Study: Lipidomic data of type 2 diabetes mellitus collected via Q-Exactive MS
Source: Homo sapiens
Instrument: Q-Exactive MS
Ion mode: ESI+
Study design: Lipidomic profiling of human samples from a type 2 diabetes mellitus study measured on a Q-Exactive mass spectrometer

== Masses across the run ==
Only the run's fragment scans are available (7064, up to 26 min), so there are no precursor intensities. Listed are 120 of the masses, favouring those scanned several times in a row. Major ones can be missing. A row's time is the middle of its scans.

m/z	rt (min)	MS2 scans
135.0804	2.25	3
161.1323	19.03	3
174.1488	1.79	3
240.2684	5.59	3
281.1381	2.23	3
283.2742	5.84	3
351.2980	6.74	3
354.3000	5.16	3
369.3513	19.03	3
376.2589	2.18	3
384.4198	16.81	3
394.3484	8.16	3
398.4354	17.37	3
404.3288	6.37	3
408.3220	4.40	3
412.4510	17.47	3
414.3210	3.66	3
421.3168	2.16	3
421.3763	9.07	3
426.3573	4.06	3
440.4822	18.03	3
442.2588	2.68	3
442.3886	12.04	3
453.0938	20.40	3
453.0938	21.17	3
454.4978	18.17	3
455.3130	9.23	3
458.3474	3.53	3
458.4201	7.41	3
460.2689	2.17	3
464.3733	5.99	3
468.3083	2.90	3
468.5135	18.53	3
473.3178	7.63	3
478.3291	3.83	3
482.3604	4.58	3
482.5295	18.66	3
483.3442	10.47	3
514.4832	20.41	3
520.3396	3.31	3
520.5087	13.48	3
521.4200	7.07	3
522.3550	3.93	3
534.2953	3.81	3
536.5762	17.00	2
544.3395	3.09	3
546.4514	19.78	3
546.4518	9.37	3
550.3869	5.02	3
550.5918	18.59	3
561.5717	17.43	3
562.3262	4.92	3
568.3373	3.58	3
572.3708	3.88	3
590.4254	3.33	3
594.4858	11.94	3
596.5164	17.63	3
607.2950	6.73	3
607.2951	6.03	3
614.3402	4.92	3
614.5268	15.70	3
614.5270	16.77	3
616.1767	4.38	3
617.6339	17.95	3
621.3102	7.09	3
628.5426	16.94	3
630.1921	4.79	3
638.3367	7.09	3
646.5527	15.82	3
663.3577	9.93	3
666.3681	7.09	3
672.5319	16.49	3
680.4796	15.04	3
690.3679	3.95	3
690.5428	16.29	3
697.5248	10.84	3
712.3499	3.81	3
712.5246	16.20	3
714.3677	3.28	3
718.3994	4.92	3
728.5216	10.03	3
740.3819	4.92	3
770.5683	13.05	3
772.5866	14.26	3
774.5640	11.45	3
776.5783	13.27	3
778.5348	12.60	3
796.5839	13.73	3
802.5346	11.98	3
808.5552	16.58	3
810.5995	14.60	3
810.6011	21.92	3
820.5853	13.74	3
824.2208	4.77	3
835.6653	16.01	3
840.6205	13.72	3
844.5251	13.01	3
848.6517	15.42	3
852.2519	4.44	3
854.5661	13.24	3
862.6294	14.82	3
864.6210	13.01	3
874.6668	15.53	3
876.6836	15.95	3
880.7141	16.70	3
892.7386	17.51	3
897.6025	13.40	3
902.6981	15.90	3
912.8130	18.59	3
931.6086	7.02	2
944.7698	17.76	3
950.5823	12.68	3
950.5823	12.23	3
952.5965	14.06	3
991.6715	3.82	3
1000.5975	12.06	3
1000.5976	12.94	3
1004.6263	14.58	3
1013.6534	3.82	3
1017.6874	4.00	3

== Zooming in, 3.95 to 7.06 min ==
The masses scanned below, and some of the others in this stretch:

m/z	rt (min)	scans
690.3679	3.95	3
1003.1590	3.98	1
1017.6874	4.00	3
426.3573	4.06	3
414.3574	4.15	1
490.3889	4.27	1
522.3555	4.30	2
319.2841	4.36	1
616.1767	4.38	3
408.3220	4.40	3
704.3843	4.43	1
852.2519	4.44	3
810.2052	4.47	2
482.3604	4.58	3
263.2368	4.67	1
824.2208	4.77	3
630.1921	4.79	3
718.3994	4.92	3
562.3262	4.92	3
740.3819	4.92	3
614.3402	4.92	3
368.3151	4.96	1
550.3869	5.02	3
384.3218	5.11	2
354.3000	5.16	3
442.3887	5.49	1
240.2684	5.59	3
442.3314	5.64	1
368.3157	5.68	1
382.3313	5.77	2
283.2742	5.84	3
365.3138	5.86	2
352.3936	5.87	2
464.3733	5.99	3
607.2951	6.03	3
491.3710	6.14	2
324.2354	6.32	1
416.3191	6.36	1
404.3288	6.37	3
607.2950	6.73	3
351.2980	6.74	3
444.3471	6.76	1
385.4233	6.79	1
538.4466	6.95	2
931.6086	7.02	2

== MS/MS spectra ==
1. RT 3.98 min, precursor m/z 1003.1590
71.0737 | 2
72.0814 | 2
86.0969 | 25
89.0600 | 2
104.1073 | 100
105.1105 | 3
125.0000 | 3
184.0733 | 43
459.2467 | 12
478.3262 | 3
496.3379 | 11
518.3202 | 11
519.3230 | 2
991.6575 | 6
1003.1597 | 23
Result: Fragments with one fitting formula: 104.1073 C5H14NO+, 86.0969 C5H12N+. Possible markers: 104.1073 (choline).

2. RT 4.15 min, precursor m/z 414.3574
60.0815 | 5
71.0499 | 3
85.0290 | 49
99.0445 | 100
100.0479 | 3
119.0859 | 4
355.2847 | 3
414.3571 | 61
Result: Level 3: CAR 17:0 | C24H47NO4 | [M+H]+. The spectrum gives chain length, not branching or attachment site.

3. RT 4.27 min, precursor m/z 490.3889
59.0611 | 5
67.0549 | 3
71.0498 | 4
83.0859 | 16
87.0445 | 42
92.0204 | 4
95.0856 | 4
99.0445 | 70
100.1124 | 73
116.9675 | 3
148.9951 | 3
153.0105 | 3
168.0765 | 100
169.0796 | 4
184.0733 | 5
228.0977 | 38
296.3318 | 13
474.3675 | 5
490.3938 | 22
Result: Tentative composition C30H52NO4+. Estimated probability 0.70.
Candidates for C30H48O4 [M+NH4]+, with the chance of each: Maslinic acid, CC1(C)CCC2(C(=O)O)CCC3(C)C(=CCC4C5(C)CC(O)C(O)C(C)(C)C5CCC43C)C2C1 (0.10); Hederagenin, CC1(C)CCC2(C(=O)O)CCC3(C)C(=CCC4C5(C)CCC(O)C(C)(CO)C5CCC43C)C2C1 (0.03); not listed (0.87)

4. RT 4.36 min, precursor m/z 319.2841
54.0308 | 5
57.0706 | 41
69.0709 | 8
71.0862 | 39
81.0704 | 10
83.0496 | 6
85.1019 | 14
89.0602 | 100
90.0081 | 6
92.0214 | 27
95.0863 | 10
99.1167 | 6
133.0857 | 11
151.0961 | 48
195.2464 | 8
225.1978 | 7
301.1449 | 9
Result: Likely Triethylene Glycol Monododecyl Ether, CCCCCCCCCCCCOCCOCCOCCO or a close isomer (C18H38O4, [M+H]+). Estimated probability 0.74.

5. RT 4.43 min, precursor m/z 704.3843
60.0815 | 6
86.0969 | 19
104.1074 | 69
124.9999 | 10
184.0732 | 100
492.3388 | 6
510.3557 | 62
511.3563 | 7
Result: Formula C44H50FN3O4 ([M+H]+), rings plus double bonds: 21. No structure assigned.

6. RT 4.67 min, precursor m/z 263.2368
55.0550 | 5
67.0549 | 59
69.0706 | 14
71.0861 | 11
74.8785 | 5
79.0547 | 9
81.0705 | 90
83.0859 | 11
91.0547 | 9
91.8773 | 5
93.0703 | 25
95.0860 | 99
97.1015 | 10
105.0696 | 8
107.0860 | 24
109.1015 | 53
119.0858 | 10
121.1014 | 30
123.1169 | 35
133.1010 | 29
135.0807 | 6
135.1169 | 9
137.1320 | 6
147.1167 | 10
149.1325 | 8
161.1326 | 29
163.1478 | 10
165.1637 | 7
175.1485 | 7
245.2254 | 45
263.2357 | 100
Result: C18H30O, seen as [M+H]+. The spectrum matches 2,4,6-Tri-tert-butylphenol, CC(C)(C)c1cc(C(C)(C)C)c(O)c(C(C)(C)C)c1 (MSI level 2). No standard was run, so an isomer is possible.

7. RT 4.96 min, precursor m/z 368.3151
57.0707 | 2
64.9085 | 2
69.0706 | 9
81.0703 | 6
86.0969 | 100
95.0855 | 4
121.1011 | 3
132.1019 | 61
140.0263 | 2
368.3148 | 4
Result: Lipid FA 16:1 amide of leucine (C22H41NO3, [M+H]+); chains and positions are not fixed. Estimated probability 0.95.

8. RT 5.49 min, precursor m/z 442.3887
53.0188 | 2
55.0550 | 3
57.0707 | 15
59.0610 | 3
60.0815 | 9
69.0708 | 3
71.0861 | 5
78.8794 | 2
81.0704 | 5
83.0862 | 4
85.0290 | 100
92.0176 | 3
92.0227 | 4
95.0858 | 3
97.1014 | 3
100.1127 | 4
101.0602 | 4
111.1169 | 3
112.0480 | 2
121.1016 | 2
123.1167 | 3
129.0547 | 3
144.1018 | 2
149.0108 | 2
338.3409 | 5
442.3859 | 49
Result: Ion formula C26H52NO4+; adduct and structure open. Estimated probability 1.00. Likely class: Fatty Acyls.

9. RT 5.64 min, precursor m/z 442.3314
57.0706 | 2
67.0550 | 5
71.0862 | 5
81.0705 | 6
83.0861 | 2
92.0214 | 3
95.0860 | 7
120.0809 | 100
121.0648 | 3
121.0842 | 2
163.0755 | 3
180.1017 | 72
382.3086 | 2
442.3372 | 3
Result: Likely formula C28H43NO3 ([M+H]+, ion C28H44NO3+). Estimated probability 0.91. Likely class: Carboxylic acids and derivatives.
Candidates for C28H43NO3 [M+H]+, with the chance of each: CCCCCCCCCCCCCC=CC=CC(=O)NC(Cc1ccccc1)C(=O)OC (in silico) (0.12); not listed (0.88)

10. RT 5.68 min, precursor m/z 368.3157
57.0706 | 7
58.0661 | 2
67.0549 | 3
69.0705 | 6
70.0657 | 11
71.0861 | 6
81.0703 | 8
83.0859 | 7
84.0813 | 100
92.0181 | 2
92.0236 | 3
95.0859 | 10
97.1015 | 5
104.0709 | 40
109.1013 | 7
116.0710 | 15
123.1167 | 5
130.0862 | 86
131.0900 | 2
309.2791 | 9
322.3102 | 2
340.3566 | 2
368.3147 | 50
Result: Level 3: related to the [M+H]+ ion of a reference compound, CCCCCCCCCCCCCCCC(=O)NC(C(=O)O)C(C)C, with +C (+12.0000 Da). Likely C22H41NO3, observed as [M+H]+. The formula is firmer than the structure.

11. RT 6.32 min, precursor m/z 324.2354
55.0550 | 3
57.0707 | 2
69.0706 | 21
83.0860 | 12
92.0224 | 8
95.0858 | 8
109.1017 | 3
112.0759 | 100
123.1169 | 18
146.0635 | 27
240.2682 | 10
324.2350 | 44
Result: Tentative composition C19H34NOS+. Estimated probability 0.51.

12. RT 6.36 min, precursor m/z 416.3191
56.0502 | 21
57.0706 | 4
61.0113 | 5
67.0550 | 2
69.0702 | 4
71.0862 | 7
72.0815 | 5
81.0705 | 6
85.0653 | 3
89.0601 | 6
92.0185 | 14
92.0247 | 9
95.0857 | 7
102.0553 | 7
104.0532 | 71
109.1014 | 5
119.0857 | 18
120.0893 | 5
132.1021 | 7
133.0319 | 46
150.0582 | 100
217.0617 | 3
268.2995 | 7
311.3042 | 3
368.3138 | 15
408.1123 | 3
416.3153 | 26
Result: [M+H]+ of C23H45NO3S; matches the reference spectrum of CCCCCCCCCCCCCCCCCC(=O)NC(CCSC)C(=O)O. Chain isomers are possible.

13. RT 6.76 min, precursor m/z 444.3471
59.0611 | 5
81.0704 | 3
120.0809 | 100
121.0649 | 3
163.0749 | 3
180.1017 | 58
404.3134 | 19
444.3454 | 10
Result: Likely formula C28H45NO3 ([M+H]+, ion C28H46NO3+). Estimated probability 0.98.
Candidates for C28H45NO3 [M+H]+, with the chance of each: CCCCCCCCCCCCCCCC=CC(=O)NC(Cc1ccccc1)C(=O)OC (in silico) (0.19); not listed (0.81)

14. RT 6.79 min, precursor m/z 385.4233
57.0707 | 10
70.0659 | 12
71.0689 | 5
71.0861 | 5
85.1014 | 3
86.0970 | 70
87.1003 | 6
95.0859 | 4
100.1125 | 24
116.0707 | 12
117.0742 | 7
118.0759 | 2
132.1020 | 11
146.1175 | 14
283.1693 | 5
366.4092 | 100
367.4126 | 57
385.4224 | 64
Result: Fragments with one fitting formula: 146.1175 C7H16NO2+, 132.1020 C6H14NO2+, 116.0707 C5H10NO2+, 100.1125 C6H14N+, 86.0970 C5H12N+. Possible markers: 86.0970 (leucine or isoleucine immonium).

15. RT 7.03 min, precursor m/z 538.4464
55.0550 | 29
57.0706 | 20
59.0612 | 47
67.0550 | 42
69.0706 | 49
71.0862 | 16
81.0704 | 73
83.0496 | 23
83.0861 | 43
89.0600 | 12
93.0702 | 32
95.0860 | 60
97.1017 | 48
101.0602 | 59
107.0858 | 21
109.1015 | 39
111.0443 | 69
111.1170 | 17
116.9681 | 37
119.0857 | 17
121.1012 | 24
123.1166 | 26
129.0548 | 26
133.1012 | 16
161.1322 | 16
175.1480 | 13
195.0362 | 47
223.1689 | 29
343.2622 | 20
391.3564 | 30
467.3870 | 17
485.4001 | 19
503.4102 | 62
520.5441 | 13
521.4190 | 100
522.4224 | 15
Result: Tentative composition C32H60NO5+. This scan alone may not settle the call. Estimated probability 0.71.

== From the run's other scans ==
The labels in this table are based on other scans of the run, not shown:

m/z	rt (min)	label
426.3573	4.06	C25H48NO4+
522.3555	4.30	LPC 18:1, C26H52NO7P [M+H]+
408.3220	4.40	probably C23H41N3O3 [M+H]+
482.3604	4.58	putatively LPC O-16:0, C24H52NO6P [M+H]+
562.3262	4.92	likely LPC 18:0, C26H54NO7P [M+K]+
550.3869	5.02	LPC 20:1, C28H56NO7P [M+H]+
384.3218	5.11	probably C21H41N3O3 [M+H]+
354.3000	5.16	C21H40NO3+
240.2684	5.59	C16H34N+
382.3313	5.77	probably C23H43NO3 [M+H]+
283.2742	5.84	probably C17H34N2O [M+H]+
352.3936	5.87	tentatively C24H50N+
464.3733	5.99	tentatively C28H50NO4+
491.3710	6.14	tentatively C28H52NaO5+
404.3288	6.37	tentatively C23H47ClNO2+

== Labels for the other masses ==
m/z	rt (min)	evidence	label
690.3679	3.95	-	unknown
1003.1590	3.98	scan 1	unknown
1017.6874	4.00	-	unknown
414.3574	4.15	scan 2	CAR 17:0, C24H47NO4 [M+H]+
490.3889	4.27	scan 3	tentatively C30H52NO4+
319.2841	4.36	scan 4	likely Triethylene Glycol Monododecyl Ether or an isomer, C18H38O4 [M+H]+, usually a lab contaminant
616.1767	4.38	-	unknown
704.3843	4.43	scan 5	probably C44H50FN3O4 [M+H]+
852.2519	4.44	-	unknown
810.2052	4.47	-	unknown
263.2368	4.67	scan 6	putatively 2,4,6-Tri-tert-butylphenol, C18H30O [M+H]+, usually a lab contaminant
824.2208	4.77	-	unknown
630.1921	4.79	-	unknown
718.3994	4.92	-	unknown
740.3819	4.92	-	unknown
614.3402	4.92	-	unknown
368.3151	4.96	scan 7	FA 16:1 amide of leucine, C22H41NO3 [M+H]+
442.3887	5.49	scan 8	C26H52NO4+
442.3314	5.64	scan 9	probably C28H43NO3 [M+H]+
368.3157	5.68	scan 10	probably C22H41NO3 [M+H]+
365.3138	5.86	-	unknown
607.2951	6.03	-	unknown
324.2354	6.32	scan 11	tentatively C19H34NOS+
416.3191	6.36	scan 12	putatively CCCCCCCCCCCCCCCCCC(=O)NC(CCSC)C(=O)O or an isomer, C23H45NO3S [M+H]+
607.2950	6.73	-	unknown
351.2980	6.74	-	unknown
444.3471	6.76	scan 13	probably C28H45NO3 [M+H]+
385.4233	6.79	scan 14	unknown
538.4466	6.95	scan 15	tentatively C32H60NO5+
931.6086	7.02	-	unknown